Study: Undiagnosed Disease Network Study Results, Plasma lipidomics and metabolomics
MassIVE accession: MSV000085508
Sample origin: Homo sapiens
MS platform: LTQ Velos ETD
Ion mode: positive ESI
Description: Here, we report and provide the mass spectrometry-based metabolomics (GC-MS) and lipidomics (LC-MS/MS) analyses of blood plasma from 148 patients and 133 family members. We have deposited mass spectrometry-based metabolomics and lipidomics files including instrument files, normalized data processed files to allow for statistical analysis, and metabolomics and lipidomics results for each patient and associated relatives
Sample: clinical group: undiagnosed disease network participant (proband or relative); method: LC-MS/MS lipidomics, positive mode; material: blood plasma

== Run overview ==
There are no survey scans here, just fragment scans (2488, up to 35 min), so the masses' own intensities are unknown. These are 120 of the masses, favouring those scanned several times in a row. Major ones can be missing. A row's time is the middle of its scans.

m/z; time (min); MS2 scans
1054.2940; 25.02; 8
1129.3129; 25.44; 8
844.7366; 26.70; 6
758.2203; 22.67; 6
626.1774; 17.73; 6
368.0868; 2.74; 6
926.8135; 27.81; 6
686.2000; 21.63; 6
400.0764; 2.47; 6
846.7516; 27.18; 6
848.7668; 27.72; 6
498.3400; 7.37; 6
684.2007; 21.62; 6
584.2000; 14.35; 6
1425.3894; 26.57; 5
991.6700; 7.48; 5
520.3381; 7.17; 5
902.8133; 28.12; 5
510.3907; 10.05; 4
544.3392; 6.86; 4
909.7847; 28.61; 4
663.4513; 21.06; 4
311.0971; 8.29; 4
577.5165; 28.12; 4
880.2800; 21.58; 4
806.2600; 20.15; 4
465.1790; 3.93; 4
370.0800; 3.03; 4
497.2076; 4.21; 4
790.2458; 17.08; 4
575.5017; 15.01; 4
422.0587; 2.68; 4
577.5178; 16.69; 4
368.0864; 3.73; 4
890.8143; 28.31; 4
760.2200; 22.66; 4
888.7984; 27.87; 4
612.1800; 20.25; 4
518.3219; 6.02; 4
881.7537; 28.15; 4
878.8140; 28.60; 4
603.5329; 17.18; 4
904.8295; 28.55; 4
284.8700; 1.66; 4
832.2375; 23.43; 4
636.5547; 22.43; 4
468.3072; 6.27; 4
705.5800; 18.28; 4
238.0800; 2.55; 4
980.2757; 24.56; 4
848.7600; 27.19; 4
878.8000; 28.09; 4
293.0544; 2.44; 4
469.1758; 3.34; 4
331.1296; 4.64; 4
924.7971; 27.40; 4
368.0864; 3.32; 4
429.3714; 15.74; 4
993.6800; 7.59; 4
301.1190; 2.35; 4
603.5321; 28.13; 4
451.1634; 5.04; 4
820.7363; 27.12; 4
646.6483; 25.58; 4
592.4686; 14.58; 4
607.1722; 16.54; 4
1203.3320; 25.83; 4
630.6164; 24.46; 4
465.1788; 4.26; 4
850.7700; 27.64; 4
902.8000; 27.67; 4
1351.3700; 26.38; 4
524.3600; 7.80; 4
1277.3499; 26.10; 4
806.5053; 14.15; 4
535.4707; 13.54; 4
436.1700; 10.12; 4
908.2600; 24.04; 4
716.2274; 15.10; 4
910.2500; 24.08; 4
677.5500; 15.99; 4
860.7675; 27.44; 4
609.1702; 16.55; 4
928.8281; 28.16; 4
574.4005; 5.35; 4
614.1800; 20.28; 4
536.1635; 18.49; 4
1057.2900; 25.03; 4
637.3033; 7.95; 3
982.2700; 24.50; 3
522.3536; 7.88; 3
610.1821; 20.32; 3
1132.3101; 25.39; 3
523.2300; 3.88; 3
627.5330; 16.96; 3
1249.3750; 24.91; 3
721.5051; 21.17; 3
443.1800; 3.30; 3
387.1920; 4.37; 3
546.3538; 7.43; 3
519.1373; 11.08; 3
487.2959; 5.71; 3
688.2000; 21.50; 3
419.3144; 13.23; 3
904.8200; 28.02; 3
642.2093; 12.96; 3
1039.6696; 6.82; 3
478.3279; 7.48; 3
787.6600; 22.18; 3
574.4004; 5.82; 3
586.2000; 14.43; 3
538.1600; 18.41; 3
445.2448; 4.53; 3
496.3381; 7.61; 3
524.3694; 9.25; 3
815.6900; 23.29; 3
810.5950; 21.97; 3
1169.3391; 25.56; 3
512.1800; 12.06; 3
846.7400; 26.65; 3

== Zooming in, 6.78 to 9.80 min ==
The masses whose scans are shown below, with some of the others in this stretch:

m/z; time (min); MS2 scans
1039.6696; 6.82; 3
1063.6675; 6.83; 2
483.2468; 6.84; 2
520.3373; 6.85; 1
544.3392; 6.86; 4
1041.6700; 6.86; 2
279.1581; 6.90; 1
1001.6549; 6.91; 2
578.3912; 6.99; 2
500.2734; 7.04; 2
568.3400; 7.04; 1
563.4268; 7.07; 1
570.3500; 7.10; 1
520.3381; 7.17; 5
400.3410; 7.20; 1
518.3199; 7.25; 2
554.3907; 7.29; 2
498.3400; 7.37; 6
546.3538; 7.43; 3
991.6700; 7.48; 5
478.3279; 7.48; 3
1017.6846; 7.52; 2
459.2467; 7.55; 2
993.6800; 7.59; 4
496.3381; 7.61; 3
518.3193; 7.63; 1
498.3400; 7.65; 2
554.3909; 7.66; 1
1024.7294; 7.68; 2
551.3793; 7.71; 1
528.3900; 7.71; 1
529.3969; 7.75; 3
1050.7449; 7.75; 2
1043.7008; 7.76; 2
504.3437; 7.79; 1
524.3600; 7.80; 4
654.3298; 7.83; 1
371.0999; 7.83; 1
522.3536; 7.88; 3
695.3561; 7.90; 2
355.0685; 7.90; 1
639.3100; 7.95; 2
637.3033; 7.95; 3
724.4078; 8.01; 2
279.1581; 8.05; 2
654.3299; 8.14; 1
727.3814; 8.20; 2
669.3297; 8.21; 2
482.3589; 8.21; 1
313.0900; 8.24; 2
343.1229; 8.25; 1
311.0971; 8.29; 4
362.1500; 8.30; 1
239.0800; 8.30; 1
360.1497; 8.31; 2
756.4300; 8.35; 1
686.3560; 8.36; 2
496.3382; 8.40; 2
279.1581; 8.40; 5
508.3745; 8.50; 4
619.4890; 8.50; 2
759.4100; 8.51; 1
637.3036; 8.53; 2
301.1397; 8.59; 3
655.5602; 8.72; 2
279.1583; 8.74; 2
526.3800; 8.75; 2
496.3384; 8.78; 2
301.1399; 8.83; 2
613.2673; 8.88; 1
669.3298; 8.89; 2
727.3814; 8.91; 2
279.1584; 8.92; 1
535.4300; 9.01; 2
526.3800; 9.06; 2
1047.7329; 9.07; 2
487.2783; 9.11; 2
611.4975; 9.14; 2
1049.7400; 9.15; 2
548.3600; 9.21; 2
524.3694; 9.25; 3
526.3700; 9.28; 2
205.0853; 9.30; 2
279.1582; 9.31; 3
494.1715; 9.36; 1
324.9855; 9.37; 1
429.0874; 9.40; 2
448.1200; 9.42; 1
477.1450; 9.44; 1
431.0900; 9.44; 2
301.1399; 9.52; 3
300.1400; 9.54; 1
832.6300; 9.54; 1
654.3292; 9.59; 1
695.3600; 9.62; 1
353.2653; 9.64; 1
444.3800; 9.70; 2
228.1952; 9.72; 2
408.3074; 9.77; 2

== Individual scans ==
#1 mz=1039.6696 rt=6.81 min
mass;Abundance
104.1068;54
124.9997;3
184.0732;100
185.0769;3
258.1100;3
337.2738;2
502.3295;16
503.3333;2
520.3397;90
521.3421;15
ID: Ion formula probably C52H101N2O14P2+. Estimated probability 0.84. Likely class: Glycerophospholipids.
Peaks: 184.0732 C5H15NO4P+; 104.1068 C5H14NO+

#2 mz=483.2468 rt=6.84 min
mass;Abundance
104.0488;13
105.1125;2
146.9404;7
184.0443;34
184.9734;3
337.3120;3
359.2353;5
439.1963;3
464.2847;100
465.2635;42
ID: Ion formula probably C23H41NaO7P+. This ion alone may not settle the call. Much of the strong signal is not assigned to this ion.

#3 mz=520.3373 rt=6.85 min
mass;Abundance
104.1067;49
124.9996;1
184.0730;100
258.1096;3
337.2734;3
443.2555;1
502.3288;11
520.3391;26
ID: lysophosphatidylcholine; LPC 18:2; C26H50NO7P; [M+H]+. Double-bond position and branching are not determined.
Peaks: 520.3391 precursor; 502.3288 C26H49NO6P+ (H2O lost); 184.0730 C5H15NO4P+; 104.1067 C5H14NO+

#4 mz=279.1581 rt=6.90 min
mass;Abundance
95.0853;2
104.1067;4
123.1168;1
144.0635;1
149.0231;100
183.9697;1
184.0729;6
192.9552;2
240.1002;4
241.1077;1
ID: Tentatively Dibutyl phthalate, CCCCOC(=O)c1ccccc1C(=O)OCCCC or a related isomer (C16H22O4, [M+H]+). Estimated probability 0.51. Likely class: Benzene and substituted derivatives.
Peaks: 149.0231 C8H5O3+ (C8H18O lost)

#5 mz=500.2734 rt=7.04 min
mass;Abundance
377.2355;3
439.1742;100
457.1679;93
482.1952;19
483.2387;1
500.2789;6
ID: Ion formula C23H44NNaO7P+; adduct and structure open. This scan alone may not settle the call. Much of the strong signal is not assigned to this ion.

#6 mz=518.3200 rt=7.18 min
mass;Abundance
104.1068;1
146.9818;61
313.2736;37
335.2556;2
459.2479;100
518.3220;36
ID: A weak lead: LPC 16:0, C24H50NO7P, [M+Na]+. Estimated probability 0.64.
Peaks: 518.3220 precursor; 459.2479 C21H41NaO7P+ (C3H9N lost); 313.2736 C19H37O3+; 146.9818 C2H5NaO4P+

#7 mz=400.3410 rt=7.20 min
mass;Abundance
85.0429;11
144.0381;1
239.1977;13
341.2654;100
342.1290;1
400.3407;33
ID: Ion formula probably C23H46NO4+.

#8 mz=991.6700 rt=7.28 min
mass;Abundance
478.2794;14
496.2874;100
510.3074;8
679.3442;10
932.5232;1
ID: Ion formula probably C48H101N2O14P2+. This scan alone may not settle the call. Estimated probability 0.70.

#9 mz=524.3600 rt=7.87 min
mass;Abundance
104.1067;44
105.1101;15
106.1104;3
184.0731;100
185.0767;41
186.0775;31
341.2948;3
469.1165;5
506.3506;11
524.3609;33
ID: Ion formula C26H53NO7P+; adduct and structure open. Estimated probability 0.97. Likely class: Glycerophospholipids. What was isolated is the M+2 isotope of that ion.

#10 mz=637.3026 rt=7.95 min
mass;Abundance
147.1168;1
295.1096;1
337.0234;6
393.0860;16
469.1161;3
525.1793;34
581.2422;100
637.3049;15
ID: Ion formula probably C33H51O8P2+. This ion alone may not settle the call. Estimated probability 0.73.
Peaks: 637.3049 precursor; 581.2422 C29H43O8P2+ (C4H8 lost); 525.1793 C25H35O8P2+ (C8H16 lost); 393.0860 C15H23O8P2+; 337.0234 C11H15O8P2+

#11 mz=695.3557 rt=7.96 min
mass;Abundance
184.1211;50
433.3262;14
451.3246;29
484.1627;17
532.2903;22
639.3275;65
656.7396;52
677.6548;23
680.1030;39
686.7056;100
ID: Ion formula probably C35H57N2O8P2+. This ion alone may not settle the call.

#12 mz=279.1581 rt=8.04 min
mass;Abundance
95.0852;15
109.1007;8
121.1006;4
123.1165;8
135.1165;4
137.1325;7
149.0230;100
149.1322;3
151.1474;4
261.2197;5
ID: Likely formula C16H22O4 ([M+H]+, ion C16H23O4+). Estimated probability 0.95. Likely class: Benzene and substituted derivatives.
Peaks: 149.0230 C8H5O3+ (C8H18O lost); 137.1325 C10H17+ (C6H6O4 lost); 123.1165 C9H15+ (C7H8O4 lost); 121.1006 C9H13+ (C7H10O4 lost); 109.1007 C8H13+ (C8H10O4 lost); 95.0852 C7H11+ (C9H12O4 lost)

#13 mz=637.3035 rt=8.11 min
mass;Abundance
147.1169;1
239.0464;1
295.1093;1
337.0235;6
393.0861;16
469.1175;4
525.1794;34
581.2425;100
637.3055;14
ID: Ion formula probably C33H51O8P2+. This ion alone may not settle the call. Estimated probability 0.73.
Peaks: 637.3055 precursor; 581.2425 C29H43O8P2+ (C4H8 lost); 525.1794 C25H35O8P2+ (C8H16 lost); 393.0861 C15H23O8P2+; 337.0235 C11H15O8P2+

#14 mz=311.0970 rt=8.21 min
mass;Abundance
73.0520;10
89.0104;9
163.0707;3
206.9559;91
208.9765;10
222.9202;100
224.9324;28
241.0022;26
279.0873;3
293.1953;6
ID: Reads as siloxane background ion. This scan alone may not settle the call. Estimated probability 0.93.

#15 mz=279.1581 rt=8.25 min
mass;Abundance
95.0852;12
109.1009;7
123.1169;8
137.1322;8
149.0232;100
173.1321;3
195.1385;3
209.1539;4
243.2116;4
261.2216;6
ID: Likely formula C16H22O4 ([M+H]+, ion C16H23O4+). Estimated probability 0.99. Likely class: Benzene and substituted derivatives.
Peaks: 209.1539 C13H21O2+ (C3H2O2 lost); 149.0232 C8H5O3+ (C8H18O lost); 137.1322 C10H17+ (C6H6O4 lost); 123.1169 C9H15+ (C7H8O4 lost); 109.1009 C8H13+ (C8H10O4 lost); 95.0852 C7H11+ (C9H12O4 lost)

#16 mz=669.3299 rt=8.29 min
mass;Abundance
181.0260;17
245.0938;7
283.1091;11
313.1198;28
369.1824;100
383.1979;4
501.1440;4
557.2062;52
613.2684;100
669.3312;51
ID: Precursor loses C4H8 to 613.2684. Formula candidates: C34H55O9P2+, score 0.18. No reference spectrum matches.

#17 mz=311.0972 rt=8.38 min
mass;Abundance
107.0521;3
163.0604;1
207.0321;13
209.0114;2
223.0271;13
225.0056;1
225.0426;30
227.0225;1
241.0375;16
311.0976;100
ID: Reads as siloxane background ion. Estimated probability 0.95.

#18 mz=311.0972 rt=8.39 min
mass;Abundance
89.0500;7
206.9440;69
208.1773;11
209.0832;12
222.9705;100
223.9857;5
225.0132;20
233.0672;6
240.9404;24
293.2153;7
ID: Reads as siloxane background ion. This scan alone may not settle the call. Estimated probability 0.93.

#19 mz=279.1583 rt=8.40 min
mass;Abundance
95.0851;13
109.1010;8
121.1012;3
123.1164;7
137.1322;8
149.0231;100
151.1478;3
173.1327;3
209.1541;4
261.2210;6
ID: Likely formula C16H22O4 ([M+H]+, ion C16H23O4+). Estimated probability 0.95. Likely class: Benzene and substituted derivatives.
Peaks: 149.0231 C8H5O3+ (C8H18O lost); 137.1322 C10H17+ (C6H6O4 lost); 123.1164 C9H15+ (C7H8O4 lost); 109.1010 C8H13+ (C8H10O4 lost); 95.0851 C7H11+ (C9H12O4 lost)

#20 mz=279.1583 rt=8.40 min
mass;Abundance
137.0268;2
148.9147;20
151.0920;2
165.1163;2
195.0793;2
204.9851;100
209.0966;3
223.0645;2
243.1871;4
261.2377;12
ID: Ion formula C16H23O4+; adduct and structure open. This scan alone may not settle the call. Much of the strong signal is not assigned to this ion.

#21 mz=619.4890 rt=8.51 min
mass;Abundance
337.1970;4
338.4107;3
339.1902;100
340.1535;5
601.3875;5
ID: Ion formula probably C36H68NaO6+. This scan alone may not settle the call.

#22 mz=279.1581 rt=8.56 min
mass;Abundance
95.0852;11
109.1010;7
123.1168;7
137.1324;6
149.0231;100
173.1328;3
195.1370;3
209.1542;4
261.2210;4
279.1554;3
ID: Tentatively Dibutyl phthalate, CCCCOC(=O)c1ccccc1C(=O)OCCCC or a related isomer (C16H22O4, [M+H]+). Estimated probability 0.50. Likely class: Benzene and substituted derivatives.
Peaks: 279.1554 precursor; 149.0231 C8H5O3+ (C8H18O lost); 137.1324 C10H17+ (C6H6O4 lost); 123.1168 C9H15+ (C7H8O4 lost); 109.1010 C8H13+ (C8H10O4 lost); 95.0852 C7H11+ (C9H12O4 lost)

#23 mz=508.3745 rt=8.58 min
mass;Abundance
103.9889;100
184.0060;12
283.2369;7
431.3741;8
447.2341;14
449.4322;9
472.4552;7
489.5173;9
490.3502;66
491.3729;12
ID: Ion formula probably C26H55NO6P+. Estimated probability 0.54.

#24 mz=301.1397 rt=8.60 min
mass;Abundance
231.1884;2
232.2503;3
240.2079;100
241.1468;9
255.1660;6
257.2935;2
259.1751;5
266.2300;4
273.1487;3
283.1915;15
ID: Ion formula C16H22NaO4+; adduct and structure open. This ion alone may not settle the call.

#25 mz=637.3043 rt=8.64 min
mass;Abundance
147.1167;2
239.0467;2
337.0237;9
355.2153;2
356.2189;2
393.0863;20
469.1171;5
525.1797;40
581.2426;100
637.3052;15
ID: Tentatively CC(C)(C)c1ccc(OP2(=O)OCC3(CO2)COP(=O)(Oc2ccc(C(C)(C)C)cc2C(C)(C)C)OC3)c(C(C)(C)C)c1 (C33H50O8P2, [M+H]+). This scan alone may not settle the call. Estimated probability 0.56.
Ranked candidates for C33H50O8P2 [M+H]+: CC(C)(C)c1ccc(OP2(=O)OCC3(CO2)COP(=O)(Oc2ccc(C(C)(C)C)cc2C(C)(C)C)OC3)c(C(C)(C)C)c1 0.56; other 0.44
Peaks: 637.3052 precursor; 581.2426 C29H43O8P2+ (C4H8 lost); 525.1797 C25H35O8P2+ (C8H16 lost); 469.1171 C21H27O8P2+ (C12H24 lost); 393.0863 C15H23O8P2+; 337.0237 C11H15O8P2+

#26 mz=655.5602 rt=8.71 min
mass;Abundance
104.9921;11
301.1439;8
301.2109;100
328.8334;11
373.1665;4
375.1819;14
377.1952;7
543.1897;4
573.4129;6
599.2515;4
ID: Ion formula probably C38H75N2O6+. This scan alone may not settle the call. Estimated probability 0.74.
Peaks: 301.2109 C15H29N2O4+

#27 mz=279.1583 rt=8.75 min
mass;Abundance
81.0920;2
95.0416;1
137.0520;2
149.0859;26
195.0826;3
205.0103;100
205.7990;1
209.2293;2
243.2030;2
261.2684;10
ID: Ion formula C16H23O4+; adduct and structure open. This scan alone may not settle the call. Much of the strong signal is not assigned to this ion.

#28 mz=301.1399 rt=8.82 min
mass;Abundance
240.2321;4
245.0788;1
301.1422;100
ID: Ion formula probably C16H22NaO4+. This scan alone may not settle the call.

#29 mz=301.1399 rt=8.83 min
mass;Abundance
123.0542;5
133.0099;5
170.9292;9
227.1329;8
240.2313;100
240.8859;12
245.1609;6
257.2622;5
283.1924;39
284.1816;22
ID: Ion formula probably C16H22NaO4+. This scan alone may not settle the call.

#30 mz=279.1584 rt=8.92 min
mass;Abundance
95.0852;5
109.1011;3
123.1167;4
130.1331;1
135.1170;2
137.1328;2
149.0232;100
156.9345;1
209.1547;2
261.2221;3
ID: Tentatively Dibutyl phthalate, CCCCOC(=O)c1ccccc1C(=O)OCCCC or a related isomer (C16H22O4, [M+H]+). Estimated probability 0.52. Likely class: Benzene and substituted derivatives.
Peaks: 149.0232 C8H5O3+ (C8H18O lost); 95.0852 C7H11+ (C9H12O4 lost)

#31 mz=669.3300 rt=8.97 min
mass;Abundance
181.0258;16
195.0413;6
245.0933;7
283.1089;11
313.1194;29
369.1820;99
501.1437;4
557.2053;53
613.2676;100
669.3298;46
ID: Precursor loses C4H8 to 613.2676. Formula candidates: C34H55O9P2+, score 0.22. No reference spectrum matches.

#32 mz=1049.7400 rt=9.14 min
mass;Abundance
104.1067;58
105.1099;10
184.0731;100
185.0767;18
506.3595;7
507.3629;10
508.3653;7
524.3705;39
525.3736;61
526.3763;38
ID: Ion formula probably C52H109N2O14P2+. What was isolated is the M+2 isotope of that ion. Estimated probability 0.63.

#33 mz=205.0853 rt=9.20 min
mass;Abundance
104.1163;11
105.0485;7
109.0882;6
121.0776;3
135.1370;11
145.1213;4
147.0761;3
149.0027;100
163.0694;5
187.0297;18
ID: Ion formula probably C12H13O3+. This scan alone may not settle the call. Much of the strong signal is not assigned to this ion.

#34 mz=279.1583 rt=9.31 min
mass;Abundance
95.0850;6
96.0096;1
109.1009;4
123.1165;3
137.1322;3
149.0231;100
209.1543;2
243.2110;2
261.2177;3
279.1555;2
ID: Tentatively Dibutyl phthalate, CCCCOC(=O)c1ccccc1C(=O)OCCCC or a related isomer (C16H22O4, [M+H]+). Estimated probability 0.52. Likely class: Benzene and substituted derivatives.
Peaks: 279.1555 precursor; 149.0231 C8H5O3+ (C8H18O lost); 95.0850 C7H11+ (C9H12O4 lost)

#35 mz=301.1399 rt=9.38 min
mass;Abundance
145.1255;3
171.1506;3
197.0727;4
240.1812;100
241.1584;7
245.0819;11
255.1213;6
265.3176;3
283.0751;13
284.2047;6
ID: Ion formula probably C16H22NaO4+. This scan alone may not settle the call.

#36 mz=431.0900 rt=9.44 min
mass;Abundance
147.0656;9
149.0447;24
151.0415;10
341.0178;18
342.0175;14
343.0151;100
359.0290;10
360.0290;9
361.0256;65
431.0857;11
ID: Reads as inorganic or metal-containing ion. This scan alone may not settle the call. Estimated probability 0.77.

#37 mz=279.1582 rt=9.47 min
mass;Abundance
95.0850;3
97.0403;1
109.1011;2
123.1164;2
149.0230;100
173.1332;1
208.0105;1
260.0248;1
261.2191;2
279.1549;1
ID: Tentatively Dibutyl phthalate, CCCCOC(=O)c1ccccc1C(=O)OCCCC or a related isomer (C16H22O4, [M+H]+). Estimated probability 0.52. Likely class: Benzene and substituted derivatives.
Peaks: 149.0230 C8H5O3+ (C8H18O lost)

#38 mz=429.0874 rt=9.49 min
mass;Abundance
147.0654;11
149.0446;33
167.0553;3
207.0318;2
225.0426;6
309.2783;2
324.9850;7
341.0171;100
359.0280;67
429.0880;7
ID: Reads as siloxane background ion. Estimated probability 0.95.

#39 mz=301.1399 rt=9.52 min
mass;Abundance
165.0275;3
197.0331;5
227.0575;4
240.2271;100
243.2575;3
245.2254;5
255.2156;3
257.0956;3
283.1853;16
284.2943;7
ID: Ion formula probably C16H22NaO4+. This scan alone may not settle the call.

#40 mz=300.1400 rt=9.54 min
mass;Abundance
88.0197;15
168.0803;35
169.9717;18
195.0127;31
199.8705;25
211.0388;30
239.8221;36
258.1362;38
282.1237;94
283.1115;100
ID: Ion formula probably C10H18N7O4+.

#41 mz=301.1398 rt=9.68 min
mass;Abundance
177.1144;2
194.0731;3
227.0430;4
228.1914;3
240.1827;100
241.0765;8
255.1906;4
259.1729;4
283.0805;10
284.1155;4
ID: Ion formula C16H22NaO4+; adduct and structure open. This ion alone may not settle the call.

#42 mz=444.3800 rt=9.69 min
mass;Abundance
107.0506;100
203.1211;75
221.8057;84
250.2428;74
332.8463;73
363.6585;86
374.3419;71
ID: Ion formula probably C24H50N3O4+. This scan alone may not settle the call.

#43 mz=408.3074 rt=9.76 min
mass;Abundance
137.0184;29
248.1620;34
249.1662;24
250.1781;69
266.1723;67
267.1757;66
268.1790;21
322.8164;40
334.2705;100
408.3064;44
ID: Ion formula probably C22H43NNaO4+. This ion alone may not settle the call. Estimated probability 0.81.
Peaks: 408.3064 precursor; 334.2705 C19H37NNaO2+ (C3H6O2 lost); 266.1723 C13H25NNaO3+ (C9H18O lost); 250.1781 C13H25NNaO2+ (C9H18O2 lost); 248.1620 C13H23NNaO2+ (C9H20O2 lost)

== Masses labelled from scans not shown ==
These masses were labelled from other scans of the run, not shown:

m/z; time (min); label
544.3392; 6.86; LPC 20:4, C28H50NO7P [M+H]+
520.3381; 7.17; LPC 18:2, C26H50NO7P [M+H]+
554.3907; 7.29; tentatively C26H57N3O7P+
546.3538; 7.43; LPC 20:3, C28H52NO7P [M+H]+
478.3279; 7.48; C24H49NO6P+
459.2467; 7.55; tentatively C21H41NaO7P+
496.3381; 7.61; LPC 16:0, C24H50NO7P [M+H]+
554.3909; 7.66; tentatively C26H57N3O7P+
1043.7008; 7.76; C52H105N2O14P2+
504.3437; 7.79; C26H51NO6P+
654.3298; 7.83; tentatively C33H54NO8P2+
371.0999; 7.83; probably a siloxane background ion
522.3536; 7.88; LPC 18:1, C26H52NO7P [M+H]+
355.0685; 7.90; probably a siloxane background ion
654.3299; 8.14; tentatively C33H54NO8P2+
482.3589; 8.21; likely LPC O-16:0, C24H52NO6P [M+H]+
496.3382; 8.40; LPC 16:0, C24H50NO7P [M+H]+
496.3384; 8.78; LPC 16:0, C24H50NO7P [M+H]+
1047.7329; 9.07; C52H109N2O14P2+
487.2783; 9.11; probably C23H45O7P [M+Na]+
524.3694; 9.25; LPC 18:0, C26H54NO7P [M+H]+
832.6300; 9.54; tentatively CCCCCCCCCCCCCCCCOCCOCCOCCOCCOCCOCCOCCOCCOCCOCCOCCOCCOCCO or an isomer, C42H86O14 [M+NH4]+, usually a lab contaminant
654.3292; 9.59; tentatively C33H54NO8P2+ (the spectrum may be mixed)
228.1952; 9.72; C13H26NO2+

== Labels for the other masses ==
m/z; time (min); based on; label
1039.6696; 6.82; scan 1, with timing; probably [2M+H]+ of the molecule that gives 520.3373 (LPC 18:2)
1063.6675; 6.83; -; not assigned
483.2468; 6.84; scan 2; tentatively C23H41NaO7P+ (the spectrum may be mixed)
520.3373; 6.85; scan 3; LPC 18:2, C26H50NO7P [M+H]+
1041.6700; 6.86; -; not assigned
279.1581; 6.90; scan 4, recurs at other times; tentatively Dibutyl phthalate or an isomer, C16H22O4 [M+H]+, usually a lab contaminant (perhaps background, or a peak's tail)
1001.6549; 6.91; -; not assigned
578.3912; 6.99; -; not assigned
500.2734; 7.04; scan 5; probably C23H44NNaO7P+ (the spectrum may be mixed)
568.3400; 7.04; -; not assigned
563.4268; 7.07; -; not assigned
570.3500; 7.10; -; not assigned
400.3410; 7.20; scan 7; tentatively C23H46NO4+
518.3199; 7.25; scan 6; tentatively LPC 16:0, C24H50NO7P [M+Na]+
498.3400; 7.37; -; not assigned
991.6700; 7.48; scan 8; tentatively C48H101N2O14P2+
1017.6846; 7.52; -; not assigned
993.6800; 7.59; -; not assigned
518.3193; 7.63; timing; probably [M+Na]+ of the molecule that gives 496.3381 (LPC 16:0)
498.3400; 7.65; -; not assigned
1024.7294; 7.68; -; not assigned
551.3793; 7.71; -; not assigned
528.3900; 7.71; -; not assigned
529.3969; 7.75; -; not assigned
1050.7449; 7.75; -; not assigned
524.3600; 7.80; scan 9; perhaps an isotope peak of C26H53NO7P+
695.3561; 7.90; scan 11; tentatively C35H57N2O8P2+
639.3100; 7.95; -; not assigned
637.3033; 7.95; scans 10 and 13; tentatively C33H51O8P2+
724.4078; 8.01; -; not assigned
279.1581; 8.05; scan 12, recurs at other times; probably C16H22O4 [M+H]+ (perhaps background, or a peak's tail)
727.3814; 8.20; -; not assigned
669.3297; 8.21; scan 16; not assigned
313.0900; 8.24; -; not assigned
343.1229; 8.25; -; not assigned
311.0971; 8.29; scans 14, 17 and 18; probably a siloxane background ion
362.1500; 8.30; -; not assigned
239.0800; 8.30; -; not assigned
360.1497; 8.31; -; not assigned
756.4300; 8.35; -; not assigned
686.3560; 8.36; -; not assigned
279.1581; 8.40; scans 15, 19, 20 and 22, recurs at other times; tentatively Dibutyl phthalate or an isomer, C16H22O4 [M+H]+, usually a lab contaminant (perhaps background, or a peak's tail)
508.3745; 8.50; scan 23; tentatively C26H55NO6P+
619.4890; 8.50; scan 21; tentatively C36H68NaO6+
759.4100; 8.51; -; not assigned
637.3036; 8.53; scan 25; tentatively CC(C)(C)c1ccc(OP2(=O)OCC3(CO2)COP(=O)(Oc2ccc(C(C)(C)C)cc2C(C)(C)C)OC3)c(C(C)(C)C)c1, C33H50O8P2 [M+H]+, usually a lab contaminant
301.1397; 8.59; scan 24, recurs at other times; probably C16H22NaO4+ (perhaps background, or a peak's tail)
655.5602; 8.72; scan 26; tentatively C38H75N2O6+
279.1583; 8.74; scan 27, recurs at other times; probably C16H23O4+ (the spectrum may be mixed) (perhaps background, or a peak's tail)
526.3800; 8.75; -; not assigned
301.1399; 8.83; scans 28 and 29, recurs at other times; tentatively C16H22NaO4+ (perhaps background, or a peak's tail)
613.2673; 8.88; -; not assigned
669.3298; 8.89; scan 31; not assigned
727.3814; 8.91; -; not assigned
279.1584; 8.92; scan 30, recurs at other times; tentatively Dibutyl phthalate or an isomer, C16H22O4 [M+H]+, usually a lab contaminant (perhaps background, or a peak's tail)
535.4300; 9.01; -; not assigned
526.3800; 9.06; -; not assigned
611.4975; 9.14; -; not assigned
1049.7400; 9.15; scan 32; perhaps an isotope peak of C52H109N2O14P2+
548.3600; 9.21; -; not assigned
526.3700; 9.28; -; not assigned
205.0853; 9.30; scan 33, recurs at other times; tentatively C12H13O3+ (the spectrum may be mixed) (perhaps background, or a peak's tail)
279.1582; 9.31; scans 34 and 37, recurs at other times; tentatively Dibutyl phthalate or an isomer, C16H22O4 [M+H]+, usually a lab contaminant (perhaps background, or a peak's tail)
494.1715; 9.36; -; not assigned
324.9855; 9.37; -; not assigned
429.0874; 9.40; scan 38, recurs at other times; probably a siloxane background ion (perhaps background, or a peak's tail)
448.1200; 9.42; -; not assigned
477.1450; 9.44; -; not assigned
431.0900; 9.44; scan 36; probably an inorganic or metal-containing ion
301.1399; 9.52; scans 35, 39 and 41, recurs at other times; tentatively C16H22NaO4+ (perhaps background, or a peak's tail)
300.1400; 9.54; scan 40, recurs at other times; tentatively C10H18N7O4+ (perhaps background, or a peak's tail)
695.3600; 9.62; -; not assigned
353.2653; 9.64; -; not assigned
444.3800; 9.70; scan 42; tentatively C24H50N3O4+
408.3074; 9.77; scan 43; tentatively C22H43NNaO4+

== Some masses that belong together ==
- At 6.85 min, 2 masses probably come from one molecule, LPC 18:2 (C26H50NO7P): 520.3373 [M+H]+ and 1039.6696 [2M+H]+.
- At 7.61 min, 2 masses probably come from one molecule, LPC 16:0 (C24H50NO7P): 496.3381 [M+H]+ and 518.3193 [M+Na]+.